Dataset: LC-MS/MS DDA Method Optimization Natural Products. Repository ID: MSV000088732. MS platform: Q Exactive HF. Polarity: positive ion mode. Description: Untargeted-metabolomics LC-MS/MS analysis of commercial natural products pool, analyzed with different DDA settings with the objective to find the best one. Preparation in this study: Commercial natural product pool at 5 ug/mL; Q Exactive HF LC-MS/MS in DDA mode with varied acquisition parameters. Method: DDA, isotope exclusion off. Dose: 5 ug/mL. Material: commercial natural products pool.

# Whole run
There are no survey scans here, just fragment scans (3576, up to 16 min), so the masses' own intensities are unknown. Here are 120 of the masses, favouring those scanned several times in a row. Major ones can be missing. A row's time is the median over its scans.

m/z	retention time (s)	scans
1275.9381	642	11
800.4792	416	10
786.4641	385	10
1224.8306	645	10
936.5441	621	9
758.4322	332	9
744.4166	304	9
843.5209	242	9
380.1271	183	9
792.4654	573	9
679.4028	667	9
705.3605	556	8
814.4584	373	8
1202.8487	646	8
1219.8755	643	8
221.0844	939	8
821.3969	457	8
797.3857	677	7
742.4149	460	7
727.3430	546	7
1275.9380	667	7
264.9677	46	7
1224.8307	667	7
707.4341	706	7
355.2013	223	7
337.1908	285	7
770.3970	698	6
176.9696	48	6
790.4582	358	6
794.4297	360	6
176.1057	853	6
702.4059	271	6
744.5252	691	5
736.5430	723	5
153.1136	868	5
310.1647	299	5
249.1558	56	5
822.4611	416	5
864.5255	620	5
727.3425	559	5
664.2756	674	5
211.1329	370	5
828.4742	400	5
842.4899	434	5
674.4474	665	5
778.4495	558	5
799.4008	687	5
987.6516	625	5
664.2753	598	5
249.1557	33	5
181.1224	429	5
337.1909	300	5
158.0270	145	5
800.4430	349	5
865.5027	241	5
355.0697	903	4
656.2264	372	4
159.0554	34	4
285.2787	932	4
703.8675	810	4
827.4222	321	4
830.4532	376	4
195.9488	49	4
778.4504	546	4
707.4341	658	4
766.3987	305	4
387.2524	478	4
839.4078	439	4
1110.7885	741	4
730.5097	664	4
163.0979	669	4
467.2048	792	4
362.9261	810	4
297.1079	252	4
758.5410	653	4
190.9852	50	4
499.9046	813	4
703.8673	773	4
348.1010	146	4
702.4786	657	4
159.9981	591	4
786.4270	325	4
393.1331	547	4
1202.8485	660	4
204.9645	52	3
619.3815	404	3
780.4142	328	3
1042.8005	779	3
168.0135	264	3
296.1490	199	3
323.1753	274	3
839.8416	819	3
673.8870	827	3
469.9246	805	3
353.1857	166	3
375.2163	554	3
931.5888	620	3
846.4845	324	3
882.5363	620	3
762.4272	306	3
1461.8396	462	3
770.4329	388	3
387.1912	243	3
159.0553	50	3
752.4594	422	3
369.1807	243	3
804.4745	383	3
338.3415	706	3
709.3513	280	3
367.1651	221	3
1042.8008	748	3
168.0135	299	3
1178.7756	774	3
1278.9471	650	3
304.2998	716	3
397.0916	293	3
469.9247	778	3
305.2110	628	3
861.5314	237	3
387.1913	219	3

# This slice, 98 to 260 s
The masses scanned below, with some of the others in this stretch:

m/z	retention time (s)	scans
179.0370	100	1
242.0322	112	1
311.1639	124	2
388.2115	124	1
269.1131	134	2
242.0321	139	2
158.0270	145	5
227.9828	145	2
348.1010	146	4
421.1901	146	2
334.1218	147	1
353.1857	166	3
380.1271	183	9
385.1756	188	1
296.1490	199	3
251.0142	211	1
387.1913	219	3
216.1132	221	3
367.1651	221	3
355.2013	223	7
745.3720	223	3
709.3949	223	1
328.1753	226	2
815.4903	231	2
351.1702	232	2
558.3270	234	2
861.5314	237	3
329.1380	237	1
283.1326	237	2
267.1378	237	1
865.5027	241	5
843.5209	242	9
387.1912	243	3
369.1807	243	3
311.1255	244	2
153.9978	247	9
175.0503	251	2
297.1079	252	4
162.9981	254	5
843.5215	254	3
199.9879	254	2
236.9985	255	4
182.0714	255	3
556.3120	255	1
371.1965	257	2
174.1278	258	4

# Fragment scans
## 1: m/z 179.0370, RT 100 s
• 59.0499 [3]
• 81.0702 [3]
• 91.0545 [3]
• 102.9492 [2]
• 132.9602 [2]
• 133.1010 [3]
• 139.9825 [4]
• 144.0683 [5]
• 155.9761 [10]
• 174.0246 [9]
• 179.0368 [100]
By mass alone: 91.0545 C7H7+, 81.0702 C6H9+. Possible markers: 91.0545 (benzyl or tropylium). No formula scored well. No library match.

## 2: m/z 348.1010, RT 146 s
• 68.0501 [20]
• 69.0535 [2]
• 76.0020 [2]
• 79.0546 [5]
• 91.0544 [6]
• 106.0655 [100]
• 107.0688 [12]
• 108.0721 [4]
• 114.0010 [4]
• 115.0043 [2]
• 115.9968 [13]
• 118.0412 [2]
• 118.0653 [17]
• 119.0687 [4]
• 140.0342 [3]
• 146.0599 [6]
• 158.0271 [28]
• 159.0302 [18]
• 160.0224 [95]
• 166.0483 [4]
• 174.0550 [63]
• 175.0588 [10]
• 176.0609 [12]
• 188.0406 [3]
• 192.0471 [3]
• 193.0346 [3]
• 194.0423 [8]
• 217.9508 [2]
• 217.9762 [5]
Likely formula C16H17N3O4S ([M+H]+, ion C16H18N3O4S+). (p = 0.99). Class: Lactams.
Fragment ions:
- 68.0501: C4H6N+
- 79.0546: C6H7+
- 91.0544: C7H7+
- 106.0655: C7H8N+
- 114.0010: C4H4NOS+
- 118.0653: C8H8N+
- 146.0599: C9H8NO+
- 158.0271: C6H8NO2S+ loss of C10H10N2O2
- 160.0224: C9H6NS+ loss of C7H12N2O4
- 174.0550: C10H8NO2+ loss of C6H10N2O2S

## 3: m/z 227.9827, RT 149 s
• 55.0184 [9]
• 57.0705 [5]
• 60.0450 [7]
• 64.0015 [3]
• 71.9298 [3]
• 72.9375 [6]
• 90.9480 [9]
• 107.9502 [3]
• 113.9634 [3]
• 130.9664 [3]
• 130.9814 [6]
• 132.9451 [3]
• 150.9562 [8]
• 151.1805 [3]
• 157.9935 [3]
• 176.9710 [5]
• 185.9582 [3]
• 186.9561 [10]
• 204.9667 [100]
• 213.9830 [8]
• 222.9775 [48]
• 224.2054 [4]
Reads as inorganic or metal-containing ion. (p = 0.80)

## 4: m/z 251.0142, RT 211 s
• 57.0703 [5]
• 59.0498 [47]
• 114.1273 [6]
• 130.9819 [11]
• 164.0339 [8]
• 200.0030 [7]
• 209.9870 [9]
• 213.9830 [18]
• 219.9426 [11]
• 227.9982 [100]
No formula scored well. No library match.

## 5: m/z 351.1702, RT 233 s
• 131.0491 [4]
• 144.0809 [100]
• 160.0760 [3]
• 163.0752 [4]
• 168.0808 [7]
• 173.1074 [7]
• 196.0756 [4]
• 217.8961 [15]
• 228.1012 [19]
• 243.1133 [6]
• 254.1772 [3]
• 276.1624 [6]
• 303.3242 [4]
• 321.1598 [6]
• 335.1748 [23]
Likely formula C21H22N2O3 ([M+H]+, ion C21H23N2O3+). (p = 0.94).
Candidates for C21H22N2O3 [M+H]+, with the chance of each:
- 15% COc1cc(C=CCC(=O)NCCc2c[nH]c3ccccc23)ccc1O (in silico)
- 5% COc1cccc2c1OCC(C(=O)NCCc1c[nH]c3ccccc13)C2
- 3% COc1ccccc1OC1CN(C(=O)Cc2cn(C)c3ccccc23)C1
- 77% none of these
Fragment ions:
- 131.0491: C9H7O+
- 144.0809: C10H10N+
- 168.0808: C12H10N+ loss of C9H13NO3
- 173.1074: C11H13N2+ loss of C10H10O3
- 228.1012: C14H14NO2+ loss of C7H9NO
- 243.1133: C14H15N2O2+ loss of C7H8O
- 321.1598: C20H21N2O2+ loss of CH2O

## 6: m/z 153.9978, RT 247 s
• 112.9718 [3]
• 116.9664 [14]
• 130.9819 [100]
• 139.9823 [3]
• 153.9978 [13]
Reads as inorganic or metal-containing ion. (p = 0.80)

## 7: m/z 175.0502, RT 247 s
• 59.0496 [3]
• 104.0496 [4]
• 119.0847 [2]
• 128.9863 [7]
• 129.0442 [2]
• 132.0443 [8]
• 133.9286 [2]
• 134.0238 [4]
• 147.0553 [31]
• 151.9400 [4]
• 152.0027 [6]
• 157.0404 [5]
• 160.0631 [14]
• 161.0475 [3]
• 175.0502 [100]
Likely Toluene diisocyanate, Cc1ccc(N=C=O)cc1N=C=O (C9H6N2O2, [M+H]+). (p = 0.71).
Candidates for C9H6N2O2 [M+H]+, with the chance of each:
- 71% Toluene diisocyanate, Cc1ccc(N=C=O)cc1N=C=O
- 11% toluene 2,6-diisocyanate, Cc1c(N=C=O)cccc1N=C=O
- 18% none of these
Fragment ions:
- 104.0496: C7H6N+ loss of C2HNO2
- 129.0442: C8H5N2+ loss of CH2O2
- 132.0443: C8H6NO+ loss of HNCO
- 134.0238: C7H4NO2+ loss of C2H3N
- 147.0553: C8H7N2O+ loss of CO
- 157.0404: C9H5N2O+ loss of H2O
- 175.0502: C9H7N2O2+ (precursor)

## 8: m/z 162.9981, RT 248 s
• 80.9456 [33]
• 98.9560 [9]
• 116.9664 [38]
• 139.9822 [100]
Reads as inorganic or metal-containing ion. (p = 0.80)

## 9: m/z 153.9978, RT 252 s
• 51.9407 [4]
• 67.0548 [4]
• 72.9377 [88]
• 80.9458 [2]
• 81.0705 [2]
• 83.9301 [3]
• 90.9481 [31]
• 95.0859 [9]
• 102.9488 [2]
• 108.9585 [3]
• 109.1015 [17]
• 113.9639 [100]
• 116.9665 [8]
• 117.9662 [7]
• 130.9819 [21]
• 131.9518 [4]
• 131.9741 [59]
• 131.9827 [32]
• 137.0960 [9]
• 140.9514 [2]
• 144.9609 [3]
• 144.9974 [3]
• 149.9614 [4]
Reads as inorganic or metal-containing ion. (p = 0.80)

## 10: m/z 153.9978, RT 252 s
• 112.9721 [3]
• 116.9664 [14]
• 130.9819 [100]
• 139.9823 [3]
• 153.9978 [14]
Reads as inorganic or metal-containing ion. (p = 0.80)

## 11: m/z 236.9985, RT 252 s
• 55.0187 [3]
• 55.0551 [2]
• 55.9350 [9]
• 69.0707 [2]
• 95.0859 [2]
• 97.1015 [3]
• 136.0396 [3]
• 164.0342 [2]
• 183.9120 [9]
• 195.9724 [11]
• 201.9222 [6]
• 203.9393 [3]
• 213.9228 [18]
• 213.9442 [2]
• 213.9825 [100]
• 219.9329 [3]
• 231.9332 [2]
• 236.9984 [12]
Reads as inorganic or metal-containing ion. (p = 0.80)

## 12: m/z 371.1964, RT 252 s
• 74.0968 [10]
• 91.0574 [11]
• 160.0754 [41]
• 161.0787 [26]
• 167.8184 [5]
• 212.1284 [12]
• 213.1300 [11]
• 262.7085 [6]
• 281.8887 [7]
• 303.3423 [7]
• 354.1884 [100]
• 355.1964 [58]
Best ion formula, uncertain: C21H27N2O4+. Much of the strong signal is not assigned to this ion.

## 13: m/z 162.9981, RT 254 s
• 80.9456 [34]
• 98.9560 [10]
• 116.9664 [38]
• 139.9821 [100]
Reads as inorganic or metal-containing ion. (p = 0.80)

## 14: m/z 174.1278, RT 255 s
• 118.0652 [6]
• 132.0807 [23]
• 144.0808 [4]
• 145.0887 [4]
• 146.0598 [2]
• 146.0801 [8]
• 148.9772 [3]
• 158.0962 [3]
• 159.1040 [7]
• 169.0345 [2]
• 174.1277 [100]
Likely 2,2,4-Trimethyl-1,2-dihydroquinoline, CC1=CC(C)(C)Nc2ccccc21 (C12H15N, [M+H]+). (p = 0.89). Class: Quinolines and derivatives.
Candidates for C12H15N [M+H]+, with the chance of each:
- 89% 2,2,4-Trimethyl-1,2-dihydroquinoline, CC1=CC(C)(C)Nc2ccccc21
- 11% none of these
Fragment ions:
- 118.0652: C8H8N+ loss of C4H8
- 132.0807: C9H10N+ loss of C3H6
- 144.0808: C10H10N+ loss of C2H6
- 145.0887: C10H11N+•
- 158.0962: C11H12N+ loss of CH4
- 159.1040: C11H13N+•
- 174.1277: C12H16N+ (precursor)

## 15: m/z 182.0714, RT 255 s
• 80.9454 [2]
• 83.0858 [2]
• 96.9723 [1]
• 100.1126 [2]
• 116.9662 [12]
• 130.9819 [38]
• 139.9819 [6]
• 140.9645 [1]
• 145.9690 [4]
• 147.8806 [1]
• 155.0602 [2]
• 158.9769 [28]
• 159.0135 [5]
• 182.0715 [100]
Reads as inorganic or metal-containing ion. (p = 0.80)

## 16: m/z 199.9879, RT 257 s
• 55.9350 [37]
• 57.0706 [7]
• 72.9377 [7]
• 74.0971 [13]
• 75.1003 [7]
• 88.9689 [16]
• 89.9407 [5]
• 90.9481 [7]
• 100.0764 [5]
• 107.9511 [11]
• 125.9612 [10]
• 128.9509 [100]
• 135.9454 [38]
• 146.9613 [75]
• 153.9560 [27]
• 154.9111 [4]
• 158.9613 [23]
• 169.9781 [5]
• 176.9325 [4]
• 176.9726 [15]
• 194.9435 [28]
Reads as inorganic or metal-containing ion. (p = 0.80)

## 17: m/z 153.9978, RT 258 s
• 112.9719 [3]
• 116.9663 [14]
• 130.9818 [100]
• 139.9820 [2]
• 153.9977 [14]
Reads as inorganic or metal-containing ion. (p = 0.80)

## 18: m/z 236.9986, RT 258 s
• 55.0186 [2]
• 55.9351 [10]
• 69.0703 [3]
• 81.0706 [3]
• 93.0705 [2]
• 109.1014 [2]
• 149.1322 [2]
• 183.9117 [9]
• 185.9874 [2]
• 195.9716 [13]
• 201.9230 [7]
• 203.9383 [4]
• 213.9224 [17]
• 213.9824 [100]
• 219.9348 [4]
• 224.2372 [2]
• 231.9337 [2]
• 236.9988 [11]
Reads as inorganic or metal-containing ion. (p = 0.80)

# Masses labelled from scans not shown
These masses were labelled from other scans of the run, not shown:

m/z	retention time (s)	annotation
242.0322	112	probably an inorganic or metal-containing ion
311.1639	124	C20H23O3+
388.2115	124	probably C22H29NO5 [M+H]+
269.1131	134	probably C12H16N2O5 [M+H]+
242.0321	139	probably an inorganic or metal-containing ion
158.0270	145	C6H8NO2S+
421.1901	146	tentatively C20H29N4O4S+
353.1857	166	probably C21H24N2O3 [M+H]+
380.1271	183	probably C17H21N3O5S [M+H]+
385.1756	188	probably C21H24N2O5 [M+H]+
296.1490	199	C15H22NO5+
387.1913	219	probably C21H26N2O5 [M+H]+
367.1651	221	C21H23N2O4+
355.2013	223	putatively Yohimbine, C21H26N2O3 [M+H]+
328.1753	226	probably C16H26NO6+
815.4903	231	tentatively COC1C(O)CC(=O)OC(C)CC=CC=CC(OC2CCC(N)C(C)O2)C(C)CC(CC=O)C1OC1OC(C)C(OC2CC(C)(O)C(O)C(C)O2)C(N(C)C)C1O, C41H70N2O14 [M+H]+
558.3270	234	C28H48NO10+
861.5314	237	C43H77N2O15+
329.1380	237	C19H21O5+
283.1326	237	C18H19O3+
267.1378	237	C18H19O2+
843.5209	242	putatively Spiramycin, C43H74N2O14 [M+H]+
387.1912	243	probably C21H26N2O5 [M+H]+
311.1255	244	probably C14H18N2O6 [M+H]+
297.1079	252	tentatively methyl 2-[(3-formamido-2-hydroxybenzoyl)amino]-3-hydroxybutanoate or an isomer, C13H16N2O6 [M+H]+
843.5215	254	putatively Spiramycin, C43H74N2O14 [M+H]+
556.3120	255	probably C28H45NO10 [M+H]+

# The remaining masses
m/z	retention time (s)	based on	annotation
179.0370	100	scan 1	unlabelled
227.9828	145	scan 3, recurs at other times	probably an inorganic or metal-containing ion (perhaps background, or a peak's tail)
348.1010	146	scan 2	probably C16H17N3O4S [M+H]+
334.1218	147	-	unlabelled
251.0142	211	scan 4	unlabelled
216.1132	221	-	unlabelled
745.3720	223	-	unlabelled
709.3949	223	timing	probably [2M+H]+ of the molecule that gives 355.2013 (putatively Yohimbine)
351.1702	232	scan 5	probably C21H22N2O3 [M+H]+
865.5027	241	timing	probably [M+Na]+ of the molecule that gives 843.5209 (putatively Spiramycin)
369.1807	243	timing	probably [M+H-H2O]+ of the molecule that gives 387.1912 (C21H26N2O5)
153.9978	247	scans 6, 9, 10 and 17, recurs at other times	probably an inorganic or metal-containing ion (perhaps background, or a peak's tail)
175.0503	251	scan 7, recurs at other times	likely Toluene diisocyanate, C9H6N2O2 [M+H]+, usually a lab contaminant (perhaps background, or a peak's tail)
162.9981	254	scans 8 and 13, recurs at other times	probably an inorganic or metal-containing ion (perhaps background, or a peak's tail)
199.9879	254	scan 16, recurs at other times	probably an inorganic or metal-containing ion (perhaps background, or a peak's tail)
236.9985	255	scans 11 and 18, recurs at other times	probably an inorganic or metal-containing ion (perhaps background, or a peak's tail)
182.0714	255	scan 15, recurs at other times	probably an inorganic or metal-containing ion (perhaps background, or a peak's tail)
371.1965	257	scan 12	tentatively C21H27N2O4+ (the spectrum may be mixed)
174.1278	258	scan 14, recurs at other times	likely 2,2,4-Trimethyl-1,2-dihydroquinoline, C12H15N [M+H]+, usually a lab contaminant (perhaps background, or a peak's tail)

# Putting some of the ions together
- At 223 s, 2 masses probably come from one molecule, putatively Yohimbine (C21H26N2O3): 355.2013 [M+H]+ and 709.3949 [2M+H]+.
- At 242 s, 2 masses probably come from one molecule, putatively Spiramycin (C43H74N2O14): 843.5209 [M+H]+ and 865.5027 [M+Na]+.
- At 243 s, 2 masses probably come from one molecule, C21H26N2O5: 387.1912 [M+H]+ and 369.1807 [M+H-H2O]+.